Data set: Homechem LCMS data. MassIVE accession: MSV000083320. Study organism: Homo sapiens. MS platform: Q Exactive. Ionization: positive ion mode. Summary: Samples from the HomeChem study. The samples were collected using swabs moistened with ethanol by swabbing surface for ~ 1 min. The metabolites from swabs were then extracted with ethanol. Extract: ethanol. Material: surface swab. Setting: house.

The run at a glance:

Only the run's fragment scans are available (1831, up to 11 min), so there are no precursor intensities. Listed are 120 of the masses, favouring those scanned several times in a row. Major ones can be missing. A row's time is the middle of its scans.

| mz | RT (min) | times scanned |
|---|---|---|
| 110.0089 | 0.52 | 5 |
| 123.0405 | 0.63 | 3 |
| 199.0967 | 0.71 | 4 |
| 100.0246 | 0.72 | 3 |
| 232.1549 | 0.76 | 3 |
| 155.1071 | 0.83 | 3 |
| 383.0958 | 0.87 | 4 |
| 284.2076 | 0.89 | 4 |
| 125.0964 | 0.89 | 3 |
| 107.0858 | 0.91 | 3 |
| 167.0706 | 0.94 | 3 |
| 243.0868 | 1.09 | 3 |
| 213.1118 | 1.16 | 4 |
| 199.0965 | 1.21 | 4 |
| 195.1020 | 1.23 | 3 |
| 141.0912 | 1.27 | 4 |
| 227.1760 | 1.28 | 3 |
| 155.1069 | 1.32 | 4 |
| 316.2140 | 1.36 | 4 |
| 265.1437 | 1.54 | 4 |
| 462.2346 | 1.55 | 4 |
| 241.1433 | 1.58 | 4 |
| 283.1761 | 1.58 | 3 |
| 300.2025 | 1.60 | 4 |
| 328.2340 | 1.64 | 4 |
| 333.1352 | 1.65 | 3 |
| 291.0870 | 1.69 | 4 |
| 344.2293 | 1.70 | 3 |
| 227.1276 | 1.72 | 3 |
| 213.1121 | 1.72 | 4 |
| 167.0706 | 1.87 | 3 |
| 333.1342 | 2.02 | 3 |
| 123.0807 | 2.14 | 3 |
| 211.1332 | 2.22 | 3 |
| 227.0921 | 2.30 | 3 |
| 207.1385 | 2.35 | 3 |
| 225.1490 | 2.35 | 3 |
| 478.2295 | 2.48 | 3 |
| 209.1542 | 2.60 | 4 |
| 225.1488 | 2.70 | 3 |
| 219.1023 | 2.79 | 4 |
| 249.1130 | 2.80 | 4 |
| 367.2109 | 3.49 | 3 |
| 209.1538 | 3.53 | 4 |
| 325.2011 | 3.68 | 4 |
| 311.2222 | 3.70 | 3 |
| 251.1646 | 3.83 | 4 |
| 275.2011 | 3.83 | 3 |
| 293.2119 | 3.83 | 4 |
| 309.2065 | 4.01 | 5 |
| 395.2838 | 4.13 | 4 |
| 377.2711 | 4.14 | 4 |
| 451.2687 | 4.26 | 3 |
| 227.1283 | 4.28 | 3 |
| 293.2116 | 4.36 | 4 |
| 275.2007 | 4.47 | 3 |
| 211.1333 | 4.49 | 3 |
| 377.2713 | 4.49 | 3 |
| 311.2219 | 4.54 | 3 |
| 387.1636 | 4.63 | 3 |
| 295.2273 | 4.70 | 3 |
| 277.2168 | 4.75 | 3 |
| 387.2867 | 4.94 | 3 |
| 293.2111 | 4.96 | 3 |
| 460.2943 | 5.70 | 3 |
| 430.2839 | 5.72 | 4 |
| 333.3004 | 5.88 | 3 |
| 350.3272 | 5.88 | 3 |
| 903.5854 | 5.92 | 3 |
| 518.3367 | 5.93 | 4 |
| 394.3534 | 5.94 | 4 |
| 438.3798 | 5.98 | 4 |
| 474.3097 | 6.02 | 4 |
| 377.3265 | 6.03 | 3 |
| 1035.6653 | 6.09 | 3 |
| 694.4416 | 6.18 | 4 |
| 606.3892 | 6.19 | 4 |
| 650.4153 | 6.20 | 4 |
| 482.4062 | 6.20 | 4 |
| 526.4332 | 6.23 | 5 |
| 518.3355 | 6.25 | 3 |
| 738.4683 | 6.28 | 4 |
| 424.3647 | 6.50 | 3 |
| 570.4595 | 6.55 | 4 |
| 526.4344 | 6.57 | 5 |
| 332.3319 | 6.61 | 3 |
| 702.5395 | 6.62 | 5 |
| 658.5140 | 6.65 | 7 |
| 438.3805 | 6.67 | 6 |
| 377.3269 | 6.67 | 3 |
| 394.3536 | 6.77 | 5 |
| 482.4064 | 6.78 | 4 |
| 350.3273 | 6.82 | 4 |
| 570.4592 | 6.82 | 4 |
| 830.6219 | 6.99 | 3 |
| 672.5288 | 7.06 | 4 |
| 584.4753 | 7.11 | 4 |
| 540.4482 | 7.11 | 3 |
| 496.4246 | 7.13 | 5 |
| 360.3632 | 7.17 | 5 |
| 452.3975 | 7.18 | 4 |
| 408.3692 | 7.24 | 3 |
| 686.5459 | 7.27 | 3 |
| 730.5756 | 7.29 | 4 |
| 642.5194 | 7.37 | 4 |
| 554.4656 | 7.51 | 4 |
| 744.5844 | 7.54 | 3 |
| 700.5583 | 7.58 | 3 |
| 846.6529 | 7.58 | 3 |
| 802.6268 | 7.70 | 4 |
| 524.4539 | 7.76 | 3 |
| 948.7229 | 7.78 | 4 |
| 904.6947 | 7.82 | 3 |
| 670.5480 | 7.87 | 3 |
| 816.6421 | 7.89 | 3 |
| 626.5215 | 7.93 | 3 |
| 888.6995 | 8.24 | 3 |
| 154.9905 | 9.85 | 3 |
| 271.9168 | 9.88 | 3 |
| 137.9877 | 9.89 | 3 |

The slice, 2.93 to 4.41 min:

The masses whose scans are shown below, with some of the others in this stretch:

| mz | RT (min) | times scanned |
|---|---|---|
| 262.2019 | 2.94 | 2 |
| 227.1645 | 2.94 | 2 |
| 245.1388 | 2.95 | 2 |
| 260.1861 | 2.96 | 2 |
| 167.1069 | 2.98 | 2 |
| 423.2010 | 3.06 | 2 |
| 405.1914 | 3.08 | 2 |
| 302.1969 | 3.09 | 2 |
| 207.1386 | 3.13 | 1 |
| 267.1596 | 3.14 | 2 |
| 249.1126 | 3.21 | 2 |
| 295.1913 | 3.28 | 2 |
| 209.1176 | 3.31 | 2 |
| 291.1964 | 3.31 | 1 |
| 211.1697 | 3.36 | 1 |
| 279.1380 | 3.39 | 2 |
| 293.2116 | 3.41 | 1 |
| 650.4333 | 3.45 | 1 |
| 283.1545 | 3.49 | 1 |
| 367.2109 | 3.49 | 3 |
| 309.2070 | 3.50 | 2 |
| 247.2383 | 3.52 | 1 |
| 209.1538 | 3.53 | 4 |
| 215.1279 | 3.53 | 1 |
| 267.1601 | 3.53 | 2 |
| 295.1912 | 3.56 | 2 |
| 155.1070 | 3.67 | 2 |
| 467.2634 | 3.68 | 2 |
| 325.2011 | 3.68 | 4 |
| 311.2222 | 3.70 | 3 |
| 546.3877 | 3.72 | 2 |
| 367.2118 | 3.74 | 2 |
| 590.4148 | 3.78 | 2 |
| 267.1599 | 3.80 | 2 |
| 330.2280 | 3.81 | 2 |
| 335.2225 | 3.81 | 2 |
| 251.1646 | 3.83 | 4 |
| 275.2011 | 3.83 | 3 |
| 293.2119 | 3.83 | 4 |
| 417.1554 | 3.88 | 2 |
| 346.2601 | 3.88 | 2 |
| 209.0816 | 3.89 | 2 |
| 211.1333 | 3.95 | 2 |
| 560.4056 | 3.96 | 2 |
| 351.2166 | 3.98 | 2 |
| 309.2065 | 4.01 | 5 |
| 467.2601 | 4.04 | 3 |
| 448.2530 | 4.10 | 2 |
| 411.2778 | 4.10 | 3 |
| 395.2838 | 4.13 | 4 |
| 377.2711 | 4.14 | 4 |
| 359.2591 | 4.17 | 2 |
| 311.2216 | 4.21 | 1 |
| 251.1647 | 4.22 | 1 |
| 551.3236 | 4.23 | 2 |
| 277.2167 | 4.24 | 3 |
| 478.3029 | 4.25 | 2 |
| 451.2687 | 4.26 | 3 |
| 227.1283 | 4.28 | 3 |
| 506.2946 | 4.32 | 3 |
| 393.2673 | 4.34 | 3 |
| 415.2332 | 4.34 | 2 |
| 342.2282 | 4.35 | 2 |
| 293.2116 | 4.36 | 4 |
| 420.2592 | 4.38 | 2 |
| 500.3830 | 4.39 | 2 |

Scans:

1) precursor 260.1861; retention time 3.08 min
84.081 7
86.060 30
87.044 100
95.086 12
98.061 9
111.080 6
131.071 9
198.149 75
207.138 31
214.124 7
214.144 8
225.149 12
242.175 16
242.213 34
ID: Composition C13H26NO4+; not identified further.
Peaks:
  84.081 C5H10N+
  86.060 C4H8NO+
  87.044 C4H7O2+
  95.086 C7H11+
  98.061 C5H8NO+
  111.080 C7H11O+
  131.071 C6H11O3+
  198.149 C11H20NO2+
  207.138 C13H19O2+
  214.144 C11H20NO3+
  225.149 C13H21O3+
  242.175 C13H24NO3+

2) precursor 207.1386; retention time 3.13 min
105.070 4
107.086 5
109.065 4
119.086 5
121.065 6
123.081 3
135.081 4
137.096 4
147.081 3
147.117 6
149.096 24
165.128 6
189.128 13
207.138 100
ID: Composition C13H19O2+; not identified further.
Peaks:
  105.070 C8H9+
  107.086 C8H11+
  109.065 C7H9O+
  119.086 C9H11+
  121.065 C8H9O+
  123.081 C8H11O+
  135.081 C9H11O+
  137.096 C9H13O+
  147.081 C10H11O+
  147.117 C11H15+
  149.096 C10H13O+
  165.128 C11H17O+
  189.128 C13H17O+
  207.138 C13H19O2+ precursor

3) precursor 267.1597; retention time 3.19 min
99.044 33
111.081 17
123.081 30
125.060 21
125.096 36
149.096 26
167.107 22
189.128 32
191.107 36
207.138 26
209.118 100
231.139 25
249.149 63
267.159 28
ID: Composition C15H23O4+; not identified further.
Peaks:
  99.044 C5H7O2+
  111.081 C7H11O+
  123.081 C8H11O+
  125.060 C7H9O2+
  125.096 C8H13O+
  149.096 C10H13O+
  167.107 C10H15O2+
  189.128 C13H17O+
  191.107 C12H15O2+
  207.138 C13H19O2+
  209.118 C12H17O3+
  231.139 C15H19O2+
  249.149 C15H21O3+
  267.159 C15H23O4+ precursor

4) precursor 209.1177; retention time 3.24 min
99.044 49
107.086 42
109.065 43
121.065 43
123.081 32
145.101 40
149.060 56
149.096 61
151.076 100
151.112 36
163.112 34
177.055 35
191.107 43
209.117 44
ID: Composition C12H17O3+; not identified further.
Peaks:
  99.044 C5H7O2+
  107.086 C8H11+
  109.065 C7H9O+
  121.065 C8H9O+
  123.081 C8H11O+
  145.101 C11H13+
  149.060 C9H9O2+
  149.096 C10H13O+
  151.076 C9H11O2+
  151.112 C10H15O+
  163.112 C11H15O+
  191.107 C12H15O2+
  209.117 C12H17O3+ precursor

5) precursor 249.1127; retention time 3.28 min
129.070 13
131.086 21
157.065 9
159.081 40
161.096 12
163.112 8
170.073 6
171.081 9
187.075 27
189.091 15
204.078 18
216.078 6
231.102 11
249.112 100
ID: Composition C14H17O4+; not identified further.
Peaks:
  129.070 C10H9+
  131.086 C10H11+
  157.065 C11H9O+
  159.081 C11H11O+
  161.096 C11H13O+
  163.112 C11H15O+
  170.073 C12H10O+•
  171.081 C12H11O+
  187.075 C12H11O2+
  189.091 C12H13O2+
  204.078 C12H12O3+•
  216.078 C13H12O3+•
  231.102 C14H15O3+
  249.112 C14H17O4+ precursor

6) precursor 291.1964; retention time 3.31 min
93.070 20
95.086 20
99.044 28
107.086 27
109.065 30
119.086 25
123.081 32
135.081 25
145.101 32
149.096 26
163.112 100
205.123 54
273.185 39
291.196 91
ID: Composition C18H27O3+; not identified further.
Peaks:
  93.070 C7H9+
  95.086 C7H11+
  99.044 C5H7O2+
  107.086 C8H11+
  109.065 C7H9O+
  119.086 C9H11+
  123.081 C8H11O+
  135.081 C9H11O+
  145.101 C11H13+
  149.096 C10H13O+
  163.112 C11H15O+
  205.123 C13H17O2+
  273.185 C18H25O2+
  291.196 C18H27O3+ precursor

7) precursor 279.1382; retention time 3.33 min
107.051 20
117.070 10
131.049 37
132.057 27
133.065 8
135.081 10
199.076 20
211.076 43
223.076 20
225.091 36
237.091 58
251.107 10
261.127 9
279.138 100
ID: Composition C19H19O2+; not identified further.
Peaks:
  117.070 C9H9+
  131.049 C9H7O+
  132.057 C9H8O+•
  133.065 C9H9O+
  135.081 C9H11O+
  199.076 C13H11O2+
  211.076 C14H11O2+
  223.076 C15H11O2+
  225.091 C15H13O2+
  237.091 C16H13O2+
  251.107 C17H15O2+
  261.127 C19H17O+
  279.138 C19H19O2+ precursor

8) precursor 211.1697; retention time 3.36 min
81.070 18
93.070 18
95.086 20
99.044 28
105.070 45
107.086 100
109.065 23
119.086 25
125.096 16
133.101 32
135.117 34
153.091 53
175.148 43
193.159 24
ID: Ion C13H23O2+, likely [M+H]+ of C13H22O2; structure open.
Peaks:
  81.070 C6H9+
  93.070 C7H9+
  95.086 C7H11+
  99.044 C5H7O2+
  105.070 C8H9+
  107.086 C8H11+
  109.065 C7H9O+
  125.096 C8H13O+
  133.101 C10H13+
  135.117 C10H15+
  153.091 C9H13O2+
  175.148 C13H19+
  193.159 C13H21O+
Possible structures for C13H22O2 [M+H]+ (probability):
  CC(=O)CCC=C(C)CCC(=O)C(C)C (in silico) (0.09)
  C=C1CCC(O)C(C)(C)C1CCC(C)=O (0.07)
  4-(4-hydroxy-2,6,6-trimethylcyclohexen-1-yl)butan-2-one, CC(=O)CCC1=C(C)CC(O)CC1(C)C (0.04)
  none of these (0.80)

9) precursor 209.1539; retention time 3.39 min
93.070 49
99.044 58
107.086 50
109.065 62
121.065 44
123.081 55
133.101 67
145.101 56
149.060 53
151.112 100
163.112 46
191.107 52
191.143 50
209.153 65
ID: Ion C13H21O2+, likely [M+H]+ of C13H20O2; structure open.
Peaks:
  93.070 C7H9+
  99.044 C5H7O2+
  107.086 C8H11+
  109.065 C7H9O+
  121.065 C8H9O+
  123.081 C8H11O+
  133.101 C10H13+
  145.101 C11H13+
  151.112 C10H15O+
  163.112 C11H15O+
  191.143 C13H19O+
  209.153 C13H21O2+ precursor

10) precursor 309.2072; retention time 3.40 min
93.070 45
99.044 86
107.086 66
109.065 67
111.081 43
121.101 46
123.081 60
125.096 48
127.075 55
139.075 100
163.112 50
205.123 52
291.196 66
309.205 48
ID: Composition C18H29O4+; not identified further.
Peaks:
  93.070 C7H9+
  99.044 C5H7O2+
  107.086 C8H11+
  109.065 C7H9O+
  111.081 C7H11O+
  121.101 C9H13+
  123.081 C8H11O+
  125.096 C8H13O+
  127.075 C7H11O2+
  139.075 C8H11O2+
  163.112 C11H15O+
  205.123 C13H17O2+
  291.196 C18H27O3+
  309.205 C18H29O4+ precursor

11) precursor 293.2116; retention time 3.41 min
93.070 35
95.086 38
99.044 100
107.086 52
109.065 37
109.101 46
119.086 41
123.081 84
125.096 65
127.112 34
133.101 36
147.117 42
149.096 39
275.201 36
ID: Composition C18H29O3+; not identified further.
Peaks:
  93.070 C7H9+
  95.086 C7H11+
  99.044 C5H7O2+
  107.086 C8H11+
  109.065 C7H9O+
  109.101 C8H13+
  119.086 C9H11+
  123.081 C8H11O+
  125.096 C8H13O+
  127.112 C8H15O+
  133.101 C10H13+
  147.117 C11H15+
  149.096 C10H13O+
  275.201 C18H27O2+

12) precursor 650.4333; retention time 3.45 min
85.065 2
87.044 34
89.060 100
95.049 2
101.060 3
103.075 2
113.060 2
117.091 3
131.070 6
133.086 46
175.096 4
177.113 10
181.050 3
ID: Ion C29H64NO14+, likely [M+NH4]+ of C29H60O14; structure open. Likely class: Organooxygen compounds.
Peaks:
  87.044 C4H7O2+
  89.060 C4H9O2+
  131.070 C6H11O3+
  133.086 C6H13O3+
  175.096 C8H15O4+
  177.113 C8H17O4+

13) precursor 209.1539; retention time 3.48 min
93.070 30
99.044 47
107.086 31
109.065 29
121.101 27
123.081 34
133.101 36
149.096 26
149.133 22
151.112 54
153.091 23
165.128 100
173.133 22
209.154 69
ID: Composition C13H21O2+; not identified further.
Peaks:
  93.070 C7H9+
  99.044 C5H7O2+
  107.086 C8H11+
  109.065 C7H9O+
  121.101 C9H13+
  123.081 C8H11O+
  133.101 C10H13+
  149.096 C10H13O+
  149.133 C11H17+
  151.112 C10H15O+
  153.091 C9H13O2+
  165.128 C11H17O+
  173.133 C13H17+
  209.154 C13H21O2+ precursor

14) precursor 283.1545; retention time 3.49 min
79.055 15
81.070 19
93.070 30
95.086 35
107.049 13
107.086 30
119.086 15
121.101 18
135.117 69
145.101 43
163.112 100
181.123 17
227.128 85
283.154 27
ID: Composition C15H23O5+; not identified further.
Peaks:
  79.055 C6H7+
  81.070 C6H9+
  93.070 C7H9+
  95.086 C7H11+
  107.049 C7H7O+
  107.086 C8H11+
  119.086 C9H11+
  121.101 C9H13+
  135.117 C10H15+
  145.101 C11H13+
  163.112 C11H15O+
  181.123 C11H17O2+
  227.128 C12H19O4+
  283.154 C15H23O5+ precursor

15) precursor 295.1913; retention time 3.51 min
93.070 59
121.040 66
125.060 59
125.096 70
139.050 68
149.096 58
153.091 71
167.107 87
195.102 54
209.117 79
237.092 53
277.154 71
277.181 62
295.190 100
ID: Composition C17H27O4+; not identified further.
Peaks:
  93.070 C7H9+
  125.060 C7H9O2+
  125.096 C8H13O+
  149.096 C10H13O+
  153.091 C9H13O2+
  167.107 C10H15O2+
  195.102 C11H15O3+
  209.117 C12H17O3+
  277.181 C17H25O3+
  295.190 C17H27O4+ precursor

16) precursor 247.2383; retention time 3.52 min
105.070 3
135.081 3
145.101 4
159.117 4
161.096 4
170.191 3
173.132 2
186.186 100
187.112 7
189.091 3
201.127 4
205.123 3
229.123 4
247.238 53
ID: Tentative formulas, best first: C13H31N2O2+, score 0.15. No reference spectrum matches.

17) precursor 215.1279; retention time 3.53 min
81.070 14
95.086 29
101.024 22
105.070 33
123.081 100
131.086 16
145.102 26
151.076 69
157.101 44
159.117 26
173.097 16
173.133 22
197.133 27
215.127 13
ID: Ion C11H19O4+, likely [M+H]+ of C11H18O4; structure open.
Peaks:
  81.070 C6H9+
  95.086 C7H11+
  101.024 C4H5O3+
  105.070 C8H9+
  123.081 C8H11O+
  131.086 C10H11+
  151.076 C9H11O2+
  215.127 C11H19O4+ precursor

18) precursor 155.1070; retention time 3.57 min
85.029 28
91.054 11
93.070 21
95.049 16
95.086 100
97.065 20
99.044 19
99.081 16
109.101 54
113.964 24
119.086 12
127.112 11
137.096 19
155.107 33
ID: Composition C9H15O2+; not identified further.
Peaks:
  85.029 C4H5O2+
  91.054 C7H7+
  93.070 C7H9+
  95.049 C6H7O+
  95.086 C7H11+
  97.065 C6H9O+
  99.044 C5H7O2+
  99.081 C6H11O+
  109.101 C8H13+
  119.086 C9H11+
  127.112 C8H15O+
  137.096 C9H13O+
  155.107 C9H15O2+ precursor

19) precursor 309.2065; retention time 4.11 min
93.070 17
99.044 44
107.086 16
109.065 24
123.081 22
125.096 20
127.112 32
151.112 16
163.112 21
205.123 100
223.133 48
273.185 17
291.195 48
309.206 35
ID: Composition C18H29O4+; not identified further.
Peaks:
  93.070 C7H9+
  99.044 C5H7O2+
  107.086 C8H11+
  109.065 C7H9O+
  123.081 C8H11O+
  125.096 C8H13O+
  127.112 C8H15O+
  151.112 C10H15O+
  163.112 C11H15O+
  205.123 C13H17O2+
  223.133 C13H19O3+
  273.185 C18H25O2+
  291.195 C18H27O3+
  309.206 C18H29O4+ precursor

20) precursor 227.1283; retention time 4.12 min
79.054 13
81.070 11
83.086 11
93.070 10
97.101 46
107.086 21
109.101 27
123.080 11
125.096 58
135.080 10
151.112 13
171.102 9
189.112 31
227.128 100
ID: Composition C12H19O4+; not identified further.
Peaks:
  79.054 C6H7+
  81.070 C6H9+
  83.086 C6H11+
  93.070 C7H9+
  97.101 C7H13+
  107.086 C8H11+
  109.101 C8H13+
  123.080 C8H11O+
  125.096 C8H13O+
  135.080 C9H11O+
  151.112 C10H15O+
  171.102 C9H15O3+
  189.112 C9H17O4+
  227.128 C12H19O4+ precursor

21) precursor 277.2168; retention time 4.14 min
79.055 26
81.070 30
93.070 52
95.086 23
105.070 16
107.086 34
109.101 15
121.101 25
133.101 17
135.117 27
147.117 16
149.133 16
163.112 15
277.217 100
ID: Composition C18H29O2+; not identified further.
Peaks:
  79.055 C6H7+
  81.070 C6H9+
  93.070 C7H9+
  95.086 C7H11+
  105.070 C8H9+
  107.086 C8H11+
  109.101 C8H13+
  121.101 C9H13+
  133.101 C10H13+
  135.117 C10H15+
  147.117 C11H15+
  149.133 C11H17+
  163.112 C11H15O+
  277.217 C18H29O2+ precursor

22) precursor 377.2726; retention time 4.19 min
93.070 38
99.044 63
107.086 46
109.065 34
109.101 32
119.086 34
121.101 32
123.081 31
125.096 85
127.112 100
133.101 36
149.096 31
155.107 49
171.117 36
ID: C20H41O4S+ fits the precursor's mass; [M+H]+ of C20H40O4S. Structure not assigned.
Peaks:
  93.070 C7H9+
  99.044 C5H7O2+
  107.086 C8H11+
  109.065 C7H9O+
  109.101 C8H13+
  119.086 C9H11+
  121.101 C9H13+
  123.081 C8H11O+
  125.096 C8H13O+
  127.112 C8H15O+
  133.101 C10H13+
  149.096 C10H13O+
  155.107 C9H15O2+
  171.117 C13H15+

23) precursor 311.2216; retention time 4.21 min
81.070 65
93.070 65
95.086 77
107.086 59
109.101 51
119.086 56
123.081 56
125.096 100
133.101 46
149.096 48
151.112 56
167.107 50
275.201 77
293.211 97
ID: Composition C18H31O4+; not identified further.
Peaks:
  81.070 C6H9+
  93.070 C7H9+
  95.086 C7H11+
  107.086 C8H11+
  109.101 C8H13+
  119.086 C9H11+
  123.081 C8H11O+
  125.096 C8H13O+
  133.101 C10H13+
  149.096 C10H13O+
  151.112 C10H15O+
  167.107 C10H15O2+
  275.201 C18H27O2+
  293.211 C18H29O3+

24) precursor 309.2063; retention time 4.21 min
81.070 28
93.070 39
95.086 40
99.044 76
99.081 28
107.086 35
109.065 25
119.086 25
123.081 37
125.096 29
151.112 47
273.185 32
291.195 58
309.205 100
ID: Composition C18H29O4+; not identified further.
Peaks:
  81.070 C6H9+
  93.070 C7H9+
  95.086 C7H11+
  99.044 C5H7O2+
  99.081 C6H11O+
  107.086 C8H11+
  109.065 C7H9O+
  119.086 C9H11+
  123.081 C8H11O+
  125.096 C8H13O+
  151.112 C10H15O+
  273.185 C18H25O2+
  309.205 C18H29O4+ precursor

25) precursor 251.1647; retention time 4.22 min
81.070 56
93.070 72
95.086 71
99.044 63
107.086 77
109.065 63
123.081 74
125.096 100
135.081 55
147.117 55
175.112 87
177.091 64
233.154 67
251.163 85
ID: Ion C15H23O3+, likely [M+H]+ of C15H22O3; structure open.
Peaks:
  81.070 C6H9+
  93.070 C7H9+
  95.086 C7H11+
  99.044 C5H7O2+
  107.086 C8H11+
  109.065 C7H9O+
  123.081 C8H11O+
  125.096 C8H13O+
  135.081 C9H11O+
  147.117 C11H15+
  175.112 C12H15O+
  177.091 C11H13O2+
  233.154 C15H21O2+
  251.163 C15H23O3+ precursor

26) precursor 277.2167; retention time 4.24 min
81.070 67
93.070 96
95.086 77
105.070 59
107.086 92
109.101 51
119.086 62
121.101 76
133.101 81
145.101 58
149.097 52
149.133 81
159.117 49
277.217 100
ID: Composition C18H29O2+; not identified further.
Peaks:
  81.070 C6H9+
  93.070 C7H9+
  95.086 C7H11+
  105.070 C8H9+
  107.086 C8H11+
  109.101 C8H13+
  119.086 C9H11+
  121.101 C9H13+
  133.101 C10H13+
  145.101 C11H13+
  149.097 C10H13O+
  149.133 C11H17+
  159.117 C12H15+
  277.217 C18H29O2+ precursor

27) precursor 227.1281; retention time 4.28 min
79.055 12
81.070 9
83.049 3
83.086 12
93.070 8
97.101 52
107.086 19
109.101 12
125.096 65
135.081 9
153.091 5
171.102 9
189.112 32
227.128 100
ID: Composition C12H19O4+; not identified further. May be an in-source fragment.
Peaks:
  79.055 C6H7+
  81.070 C6H9+
  83.049 C5H7O+
  83.086 C6H11+
  93.070 C7H9+
  97.101 C7H13+
  107.086 C8H11+
  109.101 C8H13+
  125.096 C8H13O+
  135.081 C9H11O+
  153.091 C9H13O2+
  171.102 C9H15O3+
  189.112 C9H17O4+
  227.128 C12H19O4+ precursor

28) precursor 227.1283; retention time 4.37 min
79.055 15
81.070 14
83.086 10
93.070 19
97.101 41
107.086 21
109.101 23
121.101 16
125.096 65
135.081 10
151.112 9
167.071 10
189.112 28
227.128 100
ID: Composition C12H19O4+; not identified further.
Peaks:
  79.055 C6H7+
  81.070 C6H9+
  83.086 C6H11+
  93.070 C7H9+
  97.101 C7H13+
  107.086 C8H11+
  109.101 C8H13+
  121.101 C9H13+
  125.096 C8H13O+
  135.081 C9H11O+
  151.112 C10H15O+
  167.071 C9H11O3+
  189.112 C9H17O4+
  227.128 C12H19O4+ precursor

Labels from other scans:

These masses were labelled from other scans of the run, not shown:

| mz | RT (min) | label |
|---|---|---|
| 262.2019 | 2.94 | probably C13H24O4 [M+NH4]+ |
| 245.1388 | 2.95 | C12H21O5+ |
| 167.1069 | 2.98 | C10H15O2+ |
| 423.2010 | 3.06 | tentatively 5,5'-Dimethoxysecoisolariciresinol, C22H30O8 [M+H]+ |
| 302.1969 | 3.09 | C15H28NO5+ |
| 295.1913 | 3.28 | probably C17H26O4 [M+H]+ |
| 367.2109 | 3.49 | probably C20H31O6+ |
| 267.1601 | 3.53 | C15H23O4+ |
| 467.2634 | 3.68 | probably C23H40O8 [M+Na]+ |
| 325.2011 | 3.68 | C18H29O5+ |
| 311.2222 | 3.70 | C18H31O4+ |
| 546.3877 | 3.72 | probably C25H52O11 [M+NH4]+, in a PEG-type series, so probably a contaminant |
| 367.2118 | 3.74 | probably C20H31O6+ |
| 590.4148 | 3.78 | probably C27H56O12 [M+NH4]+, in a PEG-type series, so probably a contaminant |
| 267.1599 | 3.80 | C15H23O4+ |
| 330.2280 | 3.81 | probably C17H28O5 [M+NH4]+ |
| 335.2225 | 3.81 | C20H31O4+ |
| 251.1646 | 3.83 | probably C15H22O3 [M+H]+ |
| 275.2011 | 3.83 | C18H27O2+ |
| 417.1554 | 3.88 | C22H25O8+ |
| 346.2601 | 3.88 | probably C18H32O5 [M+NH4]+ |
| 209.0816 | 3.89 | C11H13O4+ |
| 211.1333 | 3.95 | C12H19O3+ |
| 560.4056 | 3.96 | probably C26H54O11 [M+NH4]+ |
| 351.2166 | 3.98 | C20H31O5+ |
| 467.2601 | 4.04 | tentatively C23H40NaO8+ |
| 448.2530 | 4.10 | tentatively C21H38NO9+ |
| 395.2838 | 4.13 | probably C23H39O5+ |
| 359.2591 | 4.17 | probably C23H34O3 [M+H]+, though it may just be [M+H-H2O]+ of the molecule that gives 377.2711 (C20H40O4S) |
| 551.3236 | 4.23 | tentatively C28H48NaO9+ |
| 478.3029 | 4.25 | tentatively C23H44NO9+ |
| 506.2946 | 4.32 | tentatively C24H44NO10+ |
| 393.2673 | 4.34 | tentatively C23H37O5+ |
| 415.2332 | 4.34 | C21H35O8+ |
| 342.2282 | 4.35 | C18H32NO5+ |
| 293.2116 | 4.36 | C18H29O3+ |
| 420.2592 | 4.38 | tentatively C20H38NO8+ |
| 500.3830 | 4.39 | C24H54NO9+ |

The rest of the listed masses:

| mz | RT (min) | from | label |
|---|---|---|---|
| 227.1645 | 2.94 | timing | probably [M+H-H2O]+ of the molecule that gives 262.2019 (C13H24O4) |
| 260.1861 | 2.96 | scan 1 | C13H26NO4+ |
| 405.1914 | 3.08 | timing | probably [M+H-H2O]+ of the molecule that gives 423.2010 (tentatively 5,5'-Dimethoxysecoisolariciresinol) |
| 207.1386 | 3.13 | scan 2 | C13H19O2+ |
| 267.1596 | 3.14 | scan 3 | C15H23O4+ |
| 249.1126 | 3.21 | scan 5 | C14H17O4+ |
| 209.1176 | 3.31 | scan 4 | C12H17O3+ |
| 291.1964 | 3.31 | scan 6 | C18H27O3+ |
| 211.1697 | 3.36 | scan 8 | probably C13H22O2 [M+H]+ |
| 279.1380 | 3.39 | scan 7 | C19H19O2+ |
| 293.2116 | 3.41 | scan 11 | C18H29O3+ |
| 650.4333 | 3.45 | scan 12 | probably C29H60O14 [M+NH4]+ |
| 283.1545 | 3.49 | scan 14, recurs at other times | C15H23O5+ (perhaps background, or a peak's tail) |
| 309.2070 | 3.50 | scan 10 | C18H29O4+ |
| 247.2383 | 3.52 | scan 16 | no label |
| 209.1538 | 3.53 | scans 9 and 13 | probably C13H20O2 [M+H]+ |
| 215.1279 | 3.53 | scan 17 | probably C11H18O4 [M+H]+ |
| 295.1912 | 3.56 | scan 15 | C17H27O4+ |
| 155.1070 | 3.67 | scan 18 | C9H15O2+ |
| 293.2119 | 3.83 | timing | probably [M+H-2H2O]+ of the molecule that gives 346.2601 (C18H32O5) |
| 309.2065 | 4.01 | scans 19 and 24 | C18H29O4+ |
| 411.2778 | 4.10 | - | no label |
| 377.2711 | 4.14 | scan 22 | probably C20H40O4S [M+H]+ |
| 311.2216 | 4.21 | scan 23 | C18H31O4+ |
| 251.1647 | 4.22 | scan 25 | probably C15H22O3 [M+H]+ |
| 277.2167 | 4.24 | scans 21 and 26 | C18H29O2+ |
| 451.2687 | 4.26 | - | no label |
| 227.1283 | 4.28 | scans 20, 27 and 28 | C12H19O4+ |

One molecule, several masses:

- At 2.94 min, 2 masses probably come from one molecule, C13H24O4: 262.2019 [M+NH4]+ and 227.1645 [M+H-H2O]+.
- At 3.06 min, 2 masses probably come from one molecule, tentatively 5,5'-Dimethoxysecoisolariciresinol (C22H30O8): 423.2010 [M+H]+ and 405.1914 [M+H-H2O]+.
- At 3.88 min, 2 masses probably come from one molecule, C18H32O5: 346.2601 [M+NH4]+ and 293.2119 [M+H-2H2O]+.